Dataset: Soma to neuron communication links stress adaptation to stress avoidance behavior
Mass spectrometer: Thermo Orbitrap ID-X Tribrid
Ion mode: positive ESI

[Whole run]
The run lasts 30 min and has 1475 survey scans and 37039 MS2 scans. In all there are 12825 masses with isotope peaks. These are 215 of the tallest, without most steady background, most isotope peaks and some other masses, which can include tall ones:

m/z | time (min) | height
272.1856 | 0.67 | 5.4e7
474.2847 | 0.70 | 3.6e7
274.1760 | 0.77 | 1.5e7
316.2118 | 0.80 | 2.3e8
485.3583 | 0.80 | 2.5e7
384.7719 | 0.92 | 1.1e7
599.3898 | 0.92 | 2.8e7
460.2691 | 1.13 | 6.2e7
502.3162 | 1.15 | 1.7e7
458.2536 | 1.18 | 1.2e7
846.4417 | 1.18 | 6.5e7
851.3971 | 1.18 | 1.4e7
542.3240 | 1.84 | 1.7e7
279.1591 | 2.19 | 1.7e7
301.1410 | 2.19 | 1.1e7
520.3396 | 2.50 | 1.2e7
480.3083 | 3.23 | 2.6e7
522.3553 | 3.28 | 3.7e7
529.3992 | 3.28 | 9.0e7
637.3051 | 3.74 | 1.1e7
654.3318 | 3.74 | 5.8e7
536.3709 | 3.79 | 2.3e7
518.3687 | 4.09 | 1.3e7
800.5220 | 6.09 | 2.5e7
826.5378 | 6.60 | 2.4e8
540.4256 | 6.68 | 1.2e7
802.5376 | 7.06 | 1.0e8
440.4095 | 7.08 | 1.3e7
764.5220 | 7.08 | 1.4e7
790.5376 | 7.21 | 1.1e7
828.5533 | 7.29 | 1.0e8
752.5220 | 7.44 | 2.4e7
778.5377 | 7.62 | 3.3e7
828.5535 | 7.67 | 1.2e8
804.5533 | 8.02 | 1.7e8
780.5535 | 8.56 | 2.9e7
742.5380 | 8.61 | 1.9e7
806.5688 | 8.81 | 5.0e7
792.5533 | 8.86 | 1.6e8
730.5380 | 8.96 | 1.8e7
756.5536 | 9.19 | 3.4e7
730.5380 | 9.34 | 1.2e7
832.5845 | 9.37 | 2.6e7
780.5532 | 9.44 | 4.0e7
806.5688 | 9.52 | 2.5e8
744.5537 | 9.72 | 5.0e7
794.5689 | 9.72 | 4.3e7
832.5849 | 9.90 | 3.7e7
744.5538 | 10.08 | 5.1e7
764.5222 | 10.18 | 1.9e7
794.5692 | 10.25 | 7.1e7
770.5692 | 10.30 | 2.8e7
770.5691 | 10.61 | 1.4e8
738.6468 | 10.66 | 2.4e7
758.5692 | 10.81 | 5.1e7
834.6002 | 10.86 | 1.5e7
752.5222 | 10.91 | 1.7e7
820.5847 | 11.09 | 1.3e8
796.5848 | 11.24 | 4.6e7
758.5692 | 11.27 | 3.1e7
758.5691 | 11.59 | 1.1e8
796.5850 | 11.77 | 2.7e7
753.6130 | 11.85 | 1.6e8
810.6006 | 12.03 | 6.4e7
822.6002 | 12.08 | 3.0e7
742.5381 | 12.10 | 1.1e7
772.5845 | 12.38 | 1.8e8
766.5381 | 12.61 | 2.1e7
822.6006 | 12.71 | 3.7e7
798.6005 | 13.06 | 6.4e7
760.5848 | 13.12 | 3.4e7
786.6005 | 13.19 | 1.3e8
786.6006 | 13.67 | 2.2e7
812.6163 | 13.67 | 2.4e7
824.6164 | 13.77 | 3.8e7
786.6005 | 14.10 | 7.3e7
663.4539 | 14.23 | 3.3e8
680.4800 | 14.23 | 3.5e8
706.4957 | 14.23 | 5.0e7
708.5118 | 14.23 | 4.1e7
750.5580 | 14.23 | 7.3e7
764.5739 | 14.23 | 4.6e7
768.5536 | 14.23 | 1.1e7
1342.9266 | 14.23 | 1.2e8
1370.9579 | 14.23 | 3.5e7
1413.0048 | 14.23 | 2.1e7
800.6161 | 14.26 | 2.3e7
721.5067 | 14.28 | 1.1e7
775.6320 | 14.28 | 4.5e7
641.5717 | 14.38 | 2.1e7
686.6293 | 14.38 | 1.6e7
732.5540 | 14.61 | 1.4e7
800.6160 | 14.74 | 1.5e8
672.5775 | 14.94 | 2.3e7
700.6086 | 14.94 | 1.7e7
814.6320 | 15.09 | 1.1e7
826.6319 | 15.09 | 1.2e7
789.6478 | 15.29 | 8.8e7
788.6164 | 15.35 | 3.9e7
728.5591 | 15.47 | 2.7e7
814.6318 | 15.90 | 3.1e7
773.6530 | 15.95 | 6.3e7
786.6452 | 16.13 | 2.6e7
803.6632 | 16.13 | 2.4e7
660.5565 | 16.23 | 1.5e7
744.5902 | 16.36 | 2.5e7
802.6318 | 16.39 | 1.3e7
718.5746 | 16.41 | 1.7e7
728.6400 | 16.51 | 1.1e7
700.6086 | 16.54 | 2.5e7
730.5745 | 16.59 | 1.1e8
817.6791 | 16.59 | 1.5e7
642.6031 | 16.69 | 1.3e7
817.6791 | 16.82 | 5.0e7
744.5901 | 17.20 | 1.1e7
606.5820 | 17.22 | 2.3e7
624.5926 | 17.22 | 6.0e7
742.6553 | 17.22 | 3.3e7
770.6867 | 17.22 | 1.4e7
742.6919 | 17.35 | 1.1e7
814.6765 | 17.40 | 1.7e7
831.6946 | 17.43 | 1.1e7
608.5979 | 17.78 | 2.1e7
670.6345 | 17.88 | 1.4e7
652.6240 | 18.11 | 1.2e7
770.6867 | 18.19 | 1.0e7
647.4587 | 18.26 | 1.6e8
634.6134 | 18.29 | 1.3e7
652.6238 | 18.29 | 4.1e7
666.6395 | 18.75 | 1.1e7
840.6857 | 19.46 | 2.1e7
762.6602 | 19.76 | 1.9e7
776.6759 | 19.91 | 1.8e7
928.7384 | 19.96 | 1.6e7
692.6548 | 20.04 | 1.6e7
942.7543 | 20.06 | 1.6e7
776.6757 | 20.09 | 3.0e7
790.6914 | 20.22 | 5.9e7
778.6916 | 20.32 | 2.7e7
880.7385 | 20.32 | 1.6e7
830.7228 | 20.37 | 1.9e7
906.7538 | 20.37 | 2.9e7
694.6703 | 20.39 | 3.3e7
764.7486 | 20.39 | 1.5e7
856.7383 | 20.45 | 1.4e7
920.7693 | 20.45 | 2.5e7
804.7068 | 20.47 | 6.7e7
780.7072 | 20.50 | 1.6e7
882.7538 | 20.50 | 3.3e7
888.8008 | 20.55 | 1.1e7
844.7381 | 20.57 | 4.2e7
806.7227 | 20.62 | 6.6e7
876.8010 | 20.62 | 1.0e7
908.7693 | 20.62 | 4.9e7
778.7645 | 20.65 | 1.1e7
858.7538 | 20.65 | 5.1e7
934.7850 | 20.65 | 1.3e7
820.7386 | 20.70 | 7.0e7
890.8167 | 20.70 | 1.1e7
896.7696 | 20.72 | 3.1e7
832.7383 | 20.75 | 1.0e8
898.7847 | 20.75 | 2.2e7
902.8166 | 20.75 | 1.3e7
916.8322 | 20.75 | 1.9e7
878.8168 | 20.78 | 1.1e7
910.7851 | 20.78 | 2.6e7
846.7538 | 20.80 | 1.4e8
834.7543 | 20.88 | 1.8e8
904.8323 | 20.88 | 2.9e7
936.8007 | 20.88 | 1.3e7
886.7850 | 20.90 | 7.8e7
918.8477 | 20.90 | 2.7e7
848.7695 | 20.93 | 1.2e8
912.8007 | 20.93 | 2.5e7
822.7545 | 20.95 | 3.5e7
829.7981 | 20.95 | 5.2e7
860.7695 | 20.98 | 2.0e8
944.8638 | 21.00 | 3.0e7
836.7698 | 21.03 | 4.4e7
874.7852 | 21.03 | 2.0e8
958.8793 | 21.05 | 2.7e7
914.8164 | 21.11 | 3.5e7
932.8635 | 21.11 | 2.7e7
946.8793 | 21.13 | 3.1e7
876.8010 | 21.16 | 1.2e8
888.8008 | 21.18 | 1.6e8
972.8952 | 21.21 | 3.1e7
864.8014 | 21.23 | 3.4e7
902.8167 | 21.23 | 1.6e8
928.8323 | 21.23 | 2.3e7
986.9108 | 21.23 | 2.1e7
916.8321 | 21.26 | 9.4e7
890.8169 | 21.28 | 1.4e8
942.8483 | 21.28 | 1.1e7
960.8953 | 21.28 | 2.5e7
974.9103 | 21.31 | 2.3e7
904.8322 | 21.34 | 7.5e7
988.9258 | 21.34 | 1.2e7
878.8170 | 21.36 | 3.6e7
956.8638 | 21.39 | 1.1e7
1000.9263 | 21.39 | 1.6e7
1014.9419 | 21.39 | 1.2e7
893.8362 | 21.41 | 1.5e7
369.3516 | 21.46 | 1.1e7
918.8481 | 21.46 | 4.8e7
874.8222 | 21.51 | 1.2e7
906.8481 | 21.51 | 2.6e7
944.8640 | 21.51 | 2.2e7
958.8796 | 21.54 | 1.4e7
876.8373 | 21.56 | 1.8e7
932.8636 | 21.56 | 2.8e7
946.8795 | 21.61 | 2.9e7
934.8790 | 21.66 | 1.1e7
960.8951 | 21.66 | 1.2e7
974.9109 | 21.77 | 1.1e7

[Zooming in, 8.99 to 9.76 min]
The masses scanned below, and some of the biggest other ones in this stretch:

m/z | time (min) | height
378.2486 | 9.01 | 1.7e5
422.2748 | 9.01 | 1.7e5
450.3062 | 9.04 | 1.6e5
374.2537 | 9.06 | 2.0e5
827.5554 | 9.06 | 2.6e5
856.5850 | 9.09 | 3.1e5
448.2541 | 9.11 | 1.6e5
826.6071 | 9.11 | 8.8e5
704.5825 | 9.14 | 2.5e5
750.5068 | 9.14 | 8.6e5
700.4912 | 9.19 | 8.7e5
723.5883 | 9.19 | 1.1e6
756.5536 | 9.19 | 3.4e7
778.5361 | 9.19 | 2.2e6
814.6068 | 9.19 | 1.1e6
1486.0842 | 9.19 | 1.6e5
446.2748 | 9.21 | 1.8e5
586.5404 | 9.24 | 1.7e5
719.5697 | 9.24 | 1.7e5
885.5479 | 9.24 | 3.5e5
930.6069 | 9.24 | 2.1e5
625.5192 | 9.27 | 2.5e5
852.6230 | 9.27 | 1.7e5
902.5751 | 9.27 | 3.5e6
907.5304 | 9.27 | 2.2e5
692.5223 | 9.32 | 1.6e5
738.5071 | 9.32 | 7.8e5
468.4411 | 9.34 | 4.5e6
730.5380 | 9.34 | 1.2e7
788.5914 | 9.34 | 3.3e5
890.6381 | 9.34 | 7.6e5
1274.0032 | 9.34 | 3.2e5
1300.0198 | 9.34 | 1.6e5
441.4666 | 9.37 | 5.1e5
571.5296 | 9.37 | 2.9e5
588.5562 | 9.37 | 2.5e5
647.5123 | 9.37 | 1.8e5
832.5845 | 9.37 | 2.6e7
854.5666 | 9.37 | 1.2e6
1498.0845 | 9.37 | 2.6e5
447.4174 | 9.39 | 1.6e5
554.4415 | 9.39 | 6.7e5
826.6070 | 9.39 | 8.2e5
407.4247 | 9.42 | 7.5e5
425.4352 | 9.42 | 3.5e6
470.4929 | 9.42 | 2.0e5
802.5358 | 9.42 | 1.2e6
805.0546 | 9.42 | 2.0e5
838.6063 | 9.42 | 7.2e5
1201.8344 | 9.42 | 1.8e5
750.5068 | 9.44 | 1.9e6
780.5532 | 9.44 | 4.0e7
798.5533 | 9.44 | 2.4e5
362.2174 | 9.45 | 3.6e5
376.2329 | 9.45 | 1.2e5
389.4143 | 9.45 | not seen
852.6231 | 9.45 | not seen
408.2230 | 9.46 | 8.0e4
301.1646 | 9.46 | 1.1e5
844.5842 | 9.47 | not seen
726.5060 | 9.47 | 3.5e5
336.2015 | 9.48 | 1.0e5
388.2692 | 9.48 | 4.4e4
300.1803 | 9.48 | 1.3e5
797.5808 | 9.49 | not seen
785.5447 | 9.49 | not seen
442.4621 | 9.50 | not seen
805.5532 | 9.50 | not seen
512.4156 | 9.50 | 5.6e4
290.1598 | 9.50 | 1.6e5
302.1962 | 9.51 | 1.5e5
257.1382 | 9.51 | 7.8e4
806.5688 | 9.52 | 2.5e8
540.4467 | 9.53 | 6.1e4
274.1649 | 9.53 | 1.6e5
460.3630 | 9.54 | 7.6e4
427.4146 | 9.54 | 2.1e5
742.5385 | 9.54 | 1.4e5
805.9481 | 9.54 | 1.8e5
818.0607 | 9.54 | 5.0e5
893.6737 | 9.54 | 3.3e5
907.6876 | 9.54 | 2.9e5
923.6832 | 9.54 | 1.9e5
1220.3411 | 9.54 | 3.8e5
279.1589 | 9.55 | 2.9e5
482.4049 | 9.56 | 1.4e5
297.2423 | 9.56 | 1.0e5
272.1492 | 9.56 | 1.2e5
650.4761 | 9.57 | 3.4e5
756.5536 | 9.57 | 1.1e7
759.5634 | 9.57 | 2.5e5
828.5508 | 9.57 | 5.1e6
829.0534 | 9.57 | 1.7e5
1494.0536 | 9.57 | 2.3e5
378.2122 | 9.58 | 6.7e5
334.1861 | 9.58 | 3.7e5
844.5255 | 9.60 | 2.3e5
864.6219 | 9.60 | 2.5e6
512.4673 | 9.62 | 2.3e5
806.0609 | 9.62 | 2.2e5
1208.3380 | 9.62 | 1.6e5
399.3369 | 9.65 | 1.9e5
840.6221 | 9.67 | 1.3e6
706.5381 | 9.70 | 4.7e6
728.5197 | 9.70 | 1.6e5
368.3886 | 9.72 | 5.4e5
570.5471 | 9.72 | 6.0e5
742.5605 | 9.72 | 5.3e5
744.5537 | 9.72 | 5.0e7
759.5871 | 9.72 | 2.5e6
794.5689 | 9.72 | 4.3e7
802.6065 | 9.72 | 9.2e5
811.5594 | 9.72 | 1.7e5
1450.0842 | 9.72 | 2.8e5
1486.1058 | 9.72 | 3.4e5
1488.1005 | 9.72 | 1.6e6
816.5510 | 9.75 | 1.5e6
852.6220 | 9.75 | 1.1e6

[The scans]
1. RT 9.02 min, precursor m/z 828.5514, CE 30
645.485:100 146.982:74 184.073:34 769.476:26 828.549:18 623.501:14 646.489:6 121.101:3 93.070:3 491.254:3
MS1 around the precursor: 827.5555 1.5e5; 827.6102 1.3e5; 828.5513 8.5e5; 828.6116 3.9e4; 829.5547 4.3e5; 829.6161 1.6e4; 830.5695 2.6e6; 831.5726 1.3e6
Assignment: Ion C46H80NNaO8P+, likely [M+Na]+ of C46H80NO8P; structure open. Likely class: Glycerophospholipids.
Peak assignments: 146.982: C2H5NaO4P+; 769.476: C43H71NaO8P+; 828.549: precursor

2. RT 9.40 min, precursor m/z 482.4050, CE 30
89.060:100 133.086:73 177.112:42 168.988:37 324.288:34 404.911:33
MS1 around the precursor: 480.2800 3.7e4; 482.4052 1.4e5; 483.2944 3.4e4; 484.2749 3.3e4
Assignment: Ion C25H56NO7+, likely [M+NH4]+ of C25H52O7; structure open. A better scan would help confirm this.

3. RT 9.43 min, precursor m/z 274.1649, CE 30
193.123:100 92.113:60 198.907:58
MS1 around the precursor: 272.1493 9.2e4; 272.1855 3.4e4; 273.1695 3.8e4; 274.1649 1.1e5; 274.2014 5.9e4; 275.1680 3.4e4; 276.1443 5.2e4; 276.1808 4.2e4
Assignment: Tentative composition C13H24NO5+. A better scan would help confirm this.

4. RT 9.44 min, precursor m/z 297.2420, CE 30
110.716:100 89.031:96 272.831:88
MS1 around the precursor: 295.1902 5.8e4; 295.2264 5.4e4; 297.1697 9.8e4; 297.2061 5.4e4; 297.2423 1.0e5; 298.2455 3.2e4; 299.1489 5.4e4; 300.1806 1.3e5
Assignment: Tentative composition C18H33O3+. A better scan would help confirm this. Much of the strong signal is not assigned to this ion. The spectrum may be mixed.

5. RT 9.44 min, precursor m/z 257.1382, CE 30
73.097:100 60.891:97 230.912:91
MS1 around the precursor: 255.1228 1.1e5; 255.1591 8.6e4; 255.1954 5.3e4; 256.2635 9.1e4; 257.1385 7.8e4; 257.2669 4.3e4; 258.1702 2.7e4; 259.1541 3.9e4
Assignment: Tentative composition C13H21O5+. This ion alone may not settle the call.

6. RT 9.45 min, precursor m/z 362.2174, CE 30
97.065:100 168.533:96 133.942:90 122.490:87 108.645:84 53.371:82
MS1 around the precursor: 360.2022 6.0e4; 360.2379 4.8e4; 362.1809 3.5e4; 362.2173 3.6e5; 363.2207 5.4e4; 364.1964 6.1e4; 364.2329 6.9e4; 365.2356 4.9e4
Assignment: Tentative composition C17H32NO7+. A better scan would help confirm this. Much of the strong signal is not assigned to this ion.

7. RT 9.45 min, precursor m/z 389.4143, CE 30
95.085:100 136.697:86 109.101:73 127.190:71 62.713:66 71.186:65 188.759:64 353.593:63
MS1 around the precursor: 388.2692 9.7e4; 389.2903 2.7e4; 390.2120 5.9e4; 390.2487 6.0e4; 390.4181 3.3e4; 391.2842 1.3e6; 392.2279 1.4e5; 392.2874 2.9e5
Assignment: Tentative composition C28H53+. Much of the strong signal is not assigned to this ion.

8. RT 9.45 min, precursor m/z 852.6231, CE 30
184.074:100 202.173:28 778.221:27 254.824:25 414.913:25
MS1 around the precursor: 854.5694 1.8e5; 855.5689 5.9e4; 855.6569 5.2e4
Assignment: Tentative composition C47H87N3O8P+. This ion alone may not settle the call.

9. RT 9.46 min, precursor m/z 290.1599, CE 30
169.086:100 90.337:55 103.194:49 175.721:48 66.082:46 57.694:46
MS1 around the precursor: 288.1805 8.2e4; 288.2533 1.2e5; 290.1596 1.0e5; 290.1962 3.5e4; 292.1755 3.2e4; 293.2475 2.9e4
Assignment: Ion formula C13H24NO6+; adduct and structure open. A better scan would help confirm this. Much of the strong signal is not assigned to this ion.

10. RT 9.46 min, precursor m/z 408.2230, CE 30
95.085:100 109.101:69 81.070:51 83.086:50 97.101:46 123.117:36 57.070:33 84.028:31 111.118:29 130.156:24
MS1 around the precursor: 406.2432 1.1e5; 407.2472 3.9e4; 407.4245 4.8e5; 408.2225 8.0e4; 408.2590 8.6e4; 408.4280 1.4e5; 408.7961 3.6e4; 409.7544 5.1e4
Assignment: Ranked ion formulas (unconfirmed): C18H34NO9+, score 0.86. If right, neutral C18H30O9, [M+NH4]+. Under C18H34NO9+: assigned ions: 123.117 C9H15+, 109.101 C8H13+, 97.101 C7H13+, 95.085 C7H11+, 83.086 C6H11+, 81.070 C6H9+, 57.070 C4H9+. The spectrum may be mixed.

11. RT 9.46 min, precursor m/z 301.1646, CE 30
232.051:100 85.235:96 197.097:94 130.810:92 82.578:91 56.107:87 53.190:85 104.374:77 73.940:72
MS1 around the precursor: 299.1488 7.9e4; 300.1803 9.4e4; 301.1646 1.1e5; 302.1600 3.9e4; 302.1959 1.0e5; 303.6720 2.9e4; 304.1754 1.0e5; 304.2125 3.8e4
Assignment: Ion formula C15H25O6+; adduct and structure open. This ion alone may not settle the call. Much of the strong signal is not assigned to this ion.

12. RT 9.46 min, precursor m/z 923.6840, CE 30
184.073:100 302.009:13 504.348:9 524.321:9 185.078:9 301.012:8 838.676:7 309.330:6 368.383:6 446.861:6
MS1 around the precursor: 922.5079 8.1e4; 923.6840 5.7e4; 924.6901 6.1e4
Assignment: A weak lead: PC 44:6;O, C52H92NO9P, [M+NH4]+.
Peak assignments: 184.073: C5H15NO4P+

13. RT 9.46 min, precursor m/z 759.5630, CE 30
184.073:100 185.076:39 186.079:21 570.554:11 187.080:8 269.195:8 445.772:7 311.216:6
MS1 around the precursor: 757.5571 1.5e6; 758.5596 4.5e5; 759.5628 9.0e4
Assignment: Tentative composition C41H80N2O8P+. This ion alone may not settle the call.
Peak assignments: 184.073: C5H15NO4P+

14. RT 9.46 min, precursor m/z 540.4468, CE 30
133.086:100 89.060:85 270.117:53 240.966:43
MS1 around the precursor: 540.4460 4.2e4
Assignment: Ion C28H62NO8+, likely [M+NH4]+ of C28H58O8; structure open.
Structure candidates for C28H58O8 [M+NH4]+, most likely first: CCCCCCCCCCCCCCOCCOCCOCCOCCOCCOCCOCCO, p=26%; other, p=74%

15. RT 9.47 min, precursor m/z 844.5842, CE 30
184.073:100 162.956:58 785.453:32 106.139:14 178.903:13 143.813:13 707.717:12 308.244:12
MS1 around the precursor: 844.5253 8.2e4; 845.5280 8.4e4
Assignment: Tentative composition C49H83NO8P+. A better scan would help confirm this. Much of the strong signal is not assigned to this ion.

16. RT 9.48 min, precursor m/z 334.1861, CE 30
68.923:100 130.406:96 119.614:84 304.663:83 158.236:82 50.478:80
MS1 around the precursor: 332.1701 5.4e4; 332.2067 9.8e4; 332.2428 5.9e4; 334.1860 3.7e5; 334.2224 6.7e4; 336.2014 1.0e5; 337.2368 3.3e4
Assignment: Ion formula C15H28NO7+; adduct and structure open. A better scan would help confirm this. Much of the strong signal is not assigned to this ion.

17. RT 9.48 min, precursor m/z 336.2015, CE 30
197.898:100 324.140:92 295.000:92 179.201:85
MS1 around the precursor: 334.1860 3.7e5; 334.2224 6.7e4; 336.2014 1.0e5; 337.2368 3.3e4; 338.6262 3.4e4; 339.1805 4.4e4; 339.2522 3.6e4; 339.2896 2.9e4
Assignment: Tentative composition C15H30NO7+. This ion alone may not settle the call. Much of the strong signal is not assigned to this ion.

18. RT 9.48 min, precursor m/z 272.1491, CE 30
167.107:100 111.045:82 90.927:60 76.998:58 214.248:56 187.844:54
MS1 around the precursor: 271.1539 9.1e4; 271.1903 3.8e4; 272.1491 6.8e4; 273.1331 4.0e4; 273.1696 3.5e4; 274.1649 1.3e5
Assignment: Ion formula C13H22NO5+; adduct and structure open. A better scan would help confirm this. Much of the strong signal is not assigned to this ion.

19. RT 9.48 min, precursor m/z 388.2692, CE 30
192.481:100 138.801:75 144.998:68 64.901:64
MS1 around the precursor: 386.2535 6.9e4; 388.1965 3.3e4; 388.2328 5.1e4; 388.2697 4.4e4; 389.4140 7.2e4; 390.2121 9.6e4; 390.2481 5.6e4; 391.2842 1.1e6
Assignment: Tentative composition C20H38NO6+. A better scan would help confirm this. Much of the strong signal is not assigned to this ion. The spectrum may be mixed.

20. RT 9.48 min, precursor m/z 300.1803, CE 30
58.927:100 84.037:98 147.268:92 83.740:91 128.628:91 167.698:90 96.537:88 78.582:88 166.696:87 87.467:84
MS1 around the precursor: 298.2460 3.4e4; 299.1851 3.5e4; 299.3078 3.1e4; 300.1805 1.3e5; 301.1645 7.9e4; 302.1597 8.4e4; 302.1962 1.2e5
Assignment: Tentative composition C15H26NO5+. This ion alone may not settle the call. Much of the strong signal is not assigned to this ion.

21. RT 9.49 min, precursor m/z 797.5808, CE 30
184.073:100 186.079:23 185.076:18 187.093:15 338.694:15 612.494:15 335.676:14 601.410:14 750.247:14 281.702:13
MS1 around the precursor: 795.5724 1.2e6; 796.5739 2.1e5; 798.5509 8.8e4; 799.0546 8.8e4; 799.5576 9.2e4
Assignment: Likely the lipid PC 36:5 (C44H78NO8P, [M+NH4]+).
Peak assignments: 184.073: C5H15NO4P+; 601.410: C32H60NO7P+•; 612.494: C32H71NO7P+

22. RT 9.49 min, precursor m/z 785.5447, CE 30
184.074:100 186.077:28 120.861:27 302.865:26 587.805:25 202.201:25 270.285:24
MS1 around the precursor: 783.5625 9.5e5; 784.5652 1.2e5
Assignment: Tentative composition C42H78N2O9P+.

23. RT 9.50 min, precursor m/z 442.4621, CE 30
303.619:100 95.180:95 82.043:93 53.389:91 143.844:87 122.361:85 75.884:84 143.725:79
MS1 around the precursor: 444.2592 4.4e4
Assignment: Tentative composition C28H60NO2+. A better scan would help confirm this. Much of the strong signal is not assigned to this ion.

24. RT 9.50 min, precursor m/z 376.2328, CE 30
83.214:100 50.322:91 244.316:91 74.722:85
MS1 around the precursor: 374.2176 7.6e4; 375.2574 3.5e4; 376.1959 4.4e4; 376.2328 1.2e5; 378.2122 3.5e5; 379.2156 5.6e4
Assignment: Tentative composition C18H34NO7+. A better scan would help confirm this. Much of the strong signal is not assigned to this ion.

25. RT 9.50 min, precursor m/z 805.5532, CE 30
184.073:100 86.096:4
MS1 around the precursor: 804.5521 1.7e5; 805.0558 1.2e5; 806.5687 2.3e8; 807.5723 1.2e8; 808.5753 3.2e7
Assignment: Tentative composition C44H80NNaO8P+. The selected precursor is its M+1 isotope peak.

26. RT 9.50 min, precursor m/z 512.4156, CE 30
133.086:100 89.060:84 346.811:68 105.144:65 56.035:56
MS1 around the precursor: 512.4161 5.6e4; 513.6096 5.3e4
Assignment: Ion C26H58NO8+, likely [M+NH4]+ of C26H54O8; structure open. Much of the strong signal is not assigned to this ion.

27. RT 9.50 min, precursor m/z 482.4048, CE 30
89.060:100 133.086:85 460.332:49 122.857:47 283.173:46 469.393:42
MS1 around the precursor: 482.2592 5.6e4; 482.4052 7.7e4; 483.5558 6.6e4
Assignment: Ion C25H56NO7+, likely [M+NH4]+ of C25H52O7; structure open. A better scan would help confirm this.
Structure candidates for C25H52O7 [M+NH4]+, most likely first: CCCCCCCCCCCCCOCCOCCOCCOCCOCCOCCO, p=34%; other, p=66%

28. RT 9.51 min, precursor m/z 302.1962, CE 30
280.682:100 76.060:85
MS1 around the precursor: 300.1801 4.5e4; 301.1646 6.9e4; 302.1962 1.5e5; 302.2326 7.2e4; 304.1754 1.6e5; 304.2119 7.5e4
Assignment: Tentative composition C15H28NO5+. A better scan would help confirm this. Much of the strong signal is not assigned to this ion.

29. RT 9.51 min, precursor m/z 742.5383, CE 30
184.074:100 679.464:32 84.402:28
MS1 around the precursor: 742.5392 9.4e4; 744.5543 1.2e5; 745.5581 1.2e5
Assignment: Tentative composition C41H77NO8P+.
Peak assignments: 184.074: C5H15NO4P+

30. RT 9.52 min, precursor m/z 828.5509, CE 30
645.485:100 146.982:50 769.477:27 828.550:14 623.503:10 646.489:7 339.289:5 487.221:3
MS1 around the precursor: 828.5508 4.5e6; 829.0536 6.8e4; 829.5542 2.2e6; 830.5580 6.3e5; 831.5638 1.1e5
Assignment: Ion formula C46H80NNaO8P+; adduct and structure open.
Peak assignments: 146.982: C2H5NaO4P+; 339.289: C21H39O3+; 623.503: C41H67O4+; 769.477: C43H71NaO8P+; 828.550: precursor

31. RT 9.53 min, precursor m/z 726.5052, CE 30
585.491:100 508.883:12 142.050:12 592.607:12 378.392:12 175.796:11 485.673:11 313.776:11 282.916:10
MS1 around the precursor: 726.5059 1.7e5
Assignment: Ion formula C40H73NO8P+; adduct and structure open. A better scan would help confirm this.

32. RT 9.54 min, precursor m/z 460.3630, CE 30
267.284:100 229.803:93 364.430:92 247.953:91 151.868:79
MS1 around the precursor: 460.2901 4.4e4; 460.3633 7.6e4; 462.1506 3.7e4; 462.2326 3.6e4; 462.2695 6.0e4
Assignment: Tentative composition C25H50NO6+. A better scan would help confirm this. Much of the strong signal is not assigned to this ion.

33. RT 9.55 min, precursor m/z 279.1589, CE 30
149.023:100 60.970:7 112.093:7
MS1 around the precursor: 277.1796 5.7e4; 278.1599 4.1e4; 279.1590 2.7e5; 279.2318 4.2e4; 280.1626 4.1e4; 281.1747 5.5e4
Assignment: Ion formula C16H23O4+; adduct and structure open.
Peak assignments: 149.023: C8H5O3+
Structure candidates for C16H22O4 [M+H]+, most likely first: Dibutyl phthalate, CCCCOC(=O)c1ccccc1C(=O)OCCCC, p=26%; Diisobutyl phthalate, CC(C)COC(=O)c1ccccc1C(=O)OCC(C)C, p=5%; Octyl hydrogen phthalate, CCCCCCCCOC(=O)c1ccccc1C(=O)O, p=5%; other, p=64%

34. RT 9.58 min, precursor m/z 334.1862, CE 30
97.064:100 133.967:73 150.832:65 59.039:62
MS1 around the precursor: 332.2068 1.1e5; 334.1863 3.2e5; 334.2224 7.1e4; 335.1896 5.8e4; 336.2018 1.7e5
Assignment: Tentative composition C15H28NO7+. A better scan would help confirm this. Much of the strong signal is not assigned to this ion.

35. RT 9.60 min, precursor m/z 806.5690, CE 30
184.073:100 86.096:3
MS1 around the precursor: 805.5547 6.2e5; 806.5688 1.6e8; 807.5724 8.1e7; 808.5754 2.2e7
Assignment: [M+H]+ of PC 38:6, C46H80NO8P.
Peak assignments: 184.073: C5H15NO4P+

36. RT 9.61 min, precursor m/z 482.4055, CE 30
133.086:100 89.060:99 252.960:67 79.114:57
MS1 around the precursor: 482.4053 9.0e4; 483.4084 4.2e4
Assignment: Ion C25H56NO7+, likely [M+NH4]+ of C25H52O7; structure open. A better scan would help confirm this.
Structure candidates for C25H52O7 [M+NH4]+, most likely first: CCCCCCCCCCCCCOCCOCCOCCOCCOCCOCCO, p=34%; other, p=66%

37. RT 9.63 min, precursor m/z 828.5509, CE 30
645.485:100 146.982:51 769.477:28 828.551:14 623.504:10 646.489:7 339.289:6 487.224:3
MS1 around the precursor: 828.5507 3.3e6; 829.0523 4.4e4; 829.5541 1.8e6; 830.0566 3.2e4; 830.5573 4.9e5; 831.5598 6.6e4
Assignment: Ion C46H80NNaO8P+, likely [M+Na]+ of C46H80NO8P; structure open. Likely class: Glycerophospholipids.
Peak assignments: 146.982: C2H5NaO4P+; 339.289: C21H39O3+; 623.504: C41H67O4+; 769.477: C43H71NaO8P+; 828.551: precursor

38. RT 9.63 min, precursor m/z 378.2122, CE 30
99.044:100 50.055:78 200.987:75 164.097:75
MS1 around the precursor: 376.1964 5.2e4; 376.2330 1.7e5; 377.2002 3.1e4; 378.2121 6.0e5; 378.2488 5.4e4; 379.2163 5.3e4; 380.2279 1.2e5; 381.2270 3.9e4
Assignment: Ion formula C17H32NO8+; adduct and structure open. A better scan would help confirm this. Much of the strong signal is not assigned to this ion.

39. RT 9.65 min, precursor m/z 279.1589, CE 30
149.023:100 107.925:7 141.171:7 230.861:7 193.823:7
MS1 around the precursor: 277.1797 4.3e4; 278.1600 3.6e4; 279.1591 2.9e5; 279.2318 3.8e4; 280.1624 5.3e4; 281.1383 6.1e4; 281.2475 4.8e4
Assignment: Ion formula C16H23O4+; adduct and structure open.
Peak assignments: 149.023: C8H5O3+
Structure candidates for C16H22O4 [M+H]+, most likely first: Dibutyl phthalate, CCCCOC(=O)c1ccccc1C(=O)OCCCC, p=26%; Diisobutyl phthalate, CC(C)COC(=O)c1ccccc1C(=O)OCC(C)C, p=4%; Octyl hydrogen phthalate, CCCCCCCCOC(=O)c1ccccc1C(=O)O, p=4%; other, p=66%

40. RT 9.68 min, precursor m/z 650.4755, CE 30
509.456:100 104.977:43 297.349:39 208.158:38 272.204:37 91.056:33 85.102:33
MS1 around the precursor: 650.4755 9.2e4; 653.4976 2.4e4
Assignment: PE 29:0, C34H68NO8P, [M+H]+; phosphatidylethanolamine by its class-specific fragments.
Peak assignments: 509.456: C32H61O4+

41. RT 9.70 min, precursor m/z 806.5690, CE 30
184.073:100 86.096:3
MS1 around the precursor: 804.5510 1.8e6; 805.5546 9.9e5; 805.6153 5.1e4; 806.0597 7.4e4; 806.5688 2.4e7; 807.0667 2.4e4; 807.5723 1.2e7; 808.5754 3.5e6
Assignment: [M+H]+ of PC 38:6, C46H80NO8P.
Peak assignments: 184.073: C5H15NO4P+

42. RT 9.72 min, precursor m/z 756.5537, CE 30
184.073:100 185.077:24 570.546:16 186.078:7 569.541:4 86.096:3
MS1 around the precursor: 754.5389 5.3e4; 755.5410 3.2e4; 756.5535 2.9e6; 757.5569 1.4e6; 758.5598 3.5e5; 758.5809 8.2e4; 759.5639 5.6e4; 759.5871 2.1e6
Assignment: Ion C42H79NO8P+, likely [M+H]+ of C42H78NO8P; structure open.
Peak assignments: 184.073: C5H15NO4P+; 570.546: C35H72NO4+

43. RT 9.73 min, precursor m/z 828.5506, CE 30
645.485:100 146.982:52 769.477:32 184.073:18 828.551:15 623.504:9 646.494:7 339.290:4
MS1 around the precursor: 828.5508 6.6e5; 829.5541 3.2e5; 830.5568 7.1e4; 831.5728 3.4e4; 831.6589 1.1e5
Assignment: Ion C46H80NNaO8P+, likely [M+Na]+ of C46H80NO8P; structure open. Likely class: Glycerophospholipids.
Peak assignments: 146.982: C2H5NaO4P+; 769.477: C43H71NaO8P+; 828.551: precursor

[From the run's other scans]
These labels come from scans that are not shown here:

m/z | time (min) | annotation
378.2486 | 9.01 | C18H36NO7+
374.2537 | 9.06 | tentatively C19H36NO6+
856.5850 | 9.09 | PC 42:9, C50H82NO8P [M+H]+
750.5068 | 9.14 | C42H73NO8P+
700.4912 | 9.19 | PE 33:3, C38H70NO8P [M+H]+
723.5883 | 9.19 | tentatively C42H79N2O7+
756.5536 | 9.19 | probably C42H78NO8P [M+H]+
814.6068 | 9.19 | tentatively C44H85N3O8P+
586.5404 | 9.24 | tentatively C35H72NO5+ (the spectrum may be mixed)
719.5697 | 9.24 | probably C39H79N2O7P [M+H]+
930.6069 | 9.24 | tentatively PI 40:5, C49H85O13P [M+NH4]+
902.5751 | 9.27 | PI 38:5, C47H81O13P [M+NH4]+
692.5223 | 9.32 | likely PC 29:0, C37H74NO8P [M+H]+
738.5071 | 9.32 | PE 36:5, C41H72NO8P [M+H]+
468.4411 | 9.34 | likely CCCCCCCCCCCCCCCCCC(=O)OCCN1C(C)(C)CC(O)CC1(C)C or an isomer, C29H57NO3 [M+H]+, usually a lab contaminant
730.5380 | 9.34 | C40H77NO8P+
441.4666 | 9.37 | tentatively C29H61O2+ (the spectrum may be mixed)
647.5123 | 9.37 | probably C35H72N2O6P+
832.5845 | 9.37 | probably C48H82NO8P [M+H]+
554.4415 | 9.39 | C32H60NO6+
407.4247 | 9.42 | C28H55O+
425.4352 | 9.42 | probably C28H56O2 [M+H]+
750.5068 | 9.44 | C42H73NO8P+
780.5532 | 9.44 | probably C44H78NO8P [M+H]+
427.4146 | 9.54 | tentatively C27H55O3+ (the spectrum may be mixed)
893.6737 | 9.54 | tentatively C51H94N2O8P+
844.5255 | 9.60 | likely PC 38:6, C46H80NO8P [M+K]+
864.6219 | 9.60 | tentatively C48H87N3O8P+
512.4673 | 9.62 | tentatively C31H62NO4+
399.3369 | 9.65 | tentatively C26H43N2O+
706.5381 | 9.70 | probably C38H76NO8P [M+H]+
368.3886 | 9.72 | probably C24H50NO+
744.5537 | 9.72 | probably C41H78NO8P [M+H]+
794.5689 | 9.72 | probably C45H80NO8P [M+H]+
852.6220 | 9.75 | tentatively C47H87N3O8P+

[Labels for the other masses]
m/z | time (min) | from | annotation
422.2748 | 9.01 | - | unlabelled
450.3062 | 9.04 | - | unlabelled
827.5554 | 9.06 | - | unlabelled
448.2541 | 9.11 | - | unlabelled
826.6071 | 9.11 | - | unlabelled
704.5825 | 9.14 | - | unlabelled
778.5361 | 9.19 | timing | probably [M+Na]+ of the molecule that gives 756.5536 (C42H78NO8P)
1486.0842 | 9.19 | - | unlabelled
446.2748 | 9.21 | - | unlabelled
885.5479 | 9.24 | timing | probably [M+H]+ of the molecule that gives 902.5751 (PI 38:5)
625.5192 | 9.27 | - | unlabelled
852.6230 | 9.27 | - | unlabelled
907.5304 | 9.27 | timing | probably [M+Na]+ of the molecule that gives 902.5751 (PI 38:5)
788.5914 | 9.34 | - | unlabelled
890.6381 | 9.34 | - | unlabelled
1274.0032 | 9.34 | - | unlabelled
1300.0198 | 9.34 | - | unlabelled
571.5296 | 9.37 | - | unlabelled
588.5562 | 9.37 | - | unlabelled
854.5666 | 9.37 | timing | probably [M+Na]+ of the molecule that gives 832.5845 (C48H82NO8P)
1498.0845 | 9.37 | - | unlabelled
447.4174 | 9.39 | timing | probably [M+Na]+ of the molecule that gives 425.4352 (C28H56O2)
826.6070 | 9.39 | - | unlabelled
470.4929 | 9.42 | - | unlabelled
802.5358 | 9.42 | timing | probably [M+Na]+ of the molecule that gives 780.5532 (C44H78NO8P)
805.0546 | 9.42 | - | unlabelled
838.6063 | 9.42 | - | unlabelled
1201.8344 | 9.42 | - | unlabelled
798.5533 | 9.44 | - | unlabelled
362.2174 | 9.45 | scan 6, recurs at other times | tentatively C17H32NO7+ (the spectrum may be mixed) (perhaps background, or a peak's tail)
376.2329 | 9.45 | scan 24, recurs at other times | tentatively C18H34NO7+ (the spectrum may be mixed) (perhaps background, or a peak's tail)
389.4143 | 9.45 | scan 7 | tentatively C28H53+ (the spectrum may be mixed) (not in the survey scan, so doubtful)
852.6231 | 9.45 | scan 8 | tentatively C47H87N3O8P+ (not in the survey scan, so doubtful)
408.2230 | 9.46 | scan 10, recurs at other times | unlabelled (perhaps background, or a peak's tail)
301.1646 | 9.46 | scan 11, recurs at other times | probably C15H25O6+ (the spectrum may be mixed) (perhaps background, or a peak's tail)
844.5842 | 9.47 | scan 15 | tentatively C49H83NO8P+ (the spectrum may be mixed) (not in the survey scan, so doubtful)
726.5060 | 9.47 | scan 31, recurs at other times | probably C40H73NO8P+ (perhaps background, or a peak's tail)
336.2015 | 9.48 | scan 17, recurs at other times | tentatively C15H30NO7+ (the spectrum may be mixed) (perhaps background, or a peak's tail)
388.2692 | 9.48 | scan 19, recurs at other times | tentatively C20H38NO6+ (the spectrum may be mixed) (perhaps background, or a peak's tail)
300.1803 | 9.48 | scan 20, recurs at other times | tentatively C15H26NO5+ (the spectrum may be mixed) (perhaps background, or a peak's tail)
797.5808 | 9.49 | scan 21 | likely PC 36:5, C44H78NO8P [M+NH4]+ (not in the survey scan, so doubtful)
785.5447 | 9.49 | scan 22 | tentatively C42H78N2O9P+ (not in the survey scan, so doubtful)
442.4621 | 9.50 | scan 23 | tentatively C28H60NO2+ (the spectrum may be mixed) (not in the survey scan, so doubtful)
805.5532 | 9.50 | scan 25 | perhaps an isotope peak of C44H80NNaO8P+ (not in the survey scan, so doubtful)
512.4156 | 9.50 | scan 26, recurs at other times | probably C26H54O8 [M+NH4]+ (the spectrum may be mixed) (perhaps background, or a peak's tail)
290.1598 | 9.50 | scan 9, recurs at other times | probably C13H24NO6+ (the spectrum may be mixed) (perhaps background, or a peak's tail)
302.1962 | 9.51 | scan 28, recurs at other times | tentatively C15H28NO5+ (the spectrum may be mixed) (perhaps background, or a peak's tail)
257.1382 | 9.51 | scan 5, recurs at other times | tentatively C13H21O5+ (perhaps background, or a peak's tail)
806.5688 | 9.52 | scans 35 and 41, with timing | probably [M+H]+ of the molecule that gives 844.5255 (likely PC 38:6)
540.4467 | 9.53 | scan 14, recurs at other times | probably C28H58O8 [M+NH4]+ (perhaps background, or a peak's tail)
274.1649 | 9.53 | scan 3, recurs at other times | tentatively C13H24NO5+ (perhaps background, or a peak's tail)
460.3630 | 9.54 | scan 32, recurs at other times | tentatively C25H50NO6+ (the spectrum may be mixed) (perhaps background, or a peak's tail)
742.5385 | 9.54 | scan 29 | tentatively C41H77NO8P+
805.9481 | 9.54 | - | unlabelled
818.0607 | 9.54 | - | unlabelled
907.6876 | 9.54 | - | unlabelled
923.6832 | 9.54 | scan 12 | tentatively PC 44:6;O, C52H92NO9P [M+NH4]+
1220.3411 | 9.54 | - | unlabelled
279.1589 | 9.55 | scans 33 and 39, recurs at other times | C16H23O4+ (perhaps background, or a peak's tail)
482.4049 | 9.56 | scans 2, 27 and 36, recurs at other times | probably C25H52O7 [M+NH4]+ (perhaps background, or a peak's tail)
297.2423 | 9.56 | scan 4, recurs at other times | tentatively C18H33O3+ (the spectrum may be mixed) (perhaps background, or a peak's tail)
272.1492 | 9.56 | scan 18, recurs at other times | probably C13H22NO5+ (the spectrum may be mixed) (perhaps background, or a peak's tail)
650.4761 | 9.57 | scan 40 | PE 29:0, C34H68NO8P [M+H]+
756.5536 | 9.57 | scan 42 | probably C42H78NO8P [M+H]+
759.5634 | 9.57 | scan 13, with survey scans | probably an isotope peak of 756.5536, and not the ion that its scan alone suggests
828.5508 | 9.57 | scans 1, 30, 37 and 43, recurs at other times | probably C46H80NO8P [M+Na]+ (perhaps background, or a peak's tail)
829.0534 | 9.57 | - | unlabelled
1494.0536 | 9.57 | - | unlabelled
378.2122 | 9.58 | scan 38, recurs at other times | probably C17H32NO8+ (the spectrum may be mixed) (perhaps background, or a peak's tail)
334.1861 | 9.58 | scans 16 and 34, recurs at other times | probably C15H28NO7+ (the spectrum may be mixed) (perhaps background, or a peak's tail)
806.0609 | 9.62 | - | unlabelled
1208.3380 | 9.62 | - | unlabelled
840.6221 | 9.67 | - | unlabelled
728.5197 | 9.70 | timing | probably [M+Na]+ of the molecule that gives 706.5381 (C38H76NO8P)
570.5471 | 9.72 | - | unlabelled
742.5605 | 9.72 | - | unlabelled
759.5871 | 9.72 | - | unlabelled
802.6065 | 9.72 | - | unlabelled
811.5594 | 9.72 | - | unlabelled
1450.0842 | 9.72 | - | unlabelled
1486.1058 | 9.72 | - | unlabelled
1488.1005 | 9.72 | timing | probably [2M+H]+ of the molecule that gives 744.5537 (C41H78NO8P)
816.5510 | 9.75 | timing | probably [M+Na]+ of the molecule that gives 794.5689 (C45H80NO8P)

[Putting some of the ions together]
- At 9.19 min, 2 masses probably come from one molecule, C42H78NO8P: 756.5536 [M+H]+ and 778.5361 [M+Na]+.
- At 9.27 min, 3 masses probably come from one molecule, PI 38:5 (C47H81O13P): 902.5751 [M+NH4]+, 885.5479 [M+H]+ and 907.5304 [M+Na]+.
- At 9.37 min, 2 masses probably come from one molecule, C48H82NO8P: 832.5845 [M+H]+ and 854.5666 [M+Na]+.
- At 9.42 min, 2 masses probably come from one molecule, C28H56O2: 425.4352 [M+H]+ and 447.4174 [M+Na]+.
- At 9.44 min, 2 masses probably come from one molecule, C44H78NO8P: 780.5532 [M+H]+ and 802.5358 [M+Na]+.
- At 9.60 min, 2 masses probably come from one molecule, likely PC 38:6 (C46H80NO8P): 844.5255 [M+K]+ and 806.5688 [M+H]+.
- At 9.70 min, 2 masses probably come from one molecule, C38H76NO8P: 706.5381 [M+H]+ and 728.5197 [M+Na]+.
- At 9.72 min, 2 masses probably come from one molecule, C41H78NO8P: 744.5537 [M+H]+ and 1488.1005 [2M+H]+.
- At 9.72 min, 2 masses probably come from one molecule, C45H80NO8P: 794.5689 [M+H]+ and 816.5510 [M+Na]+.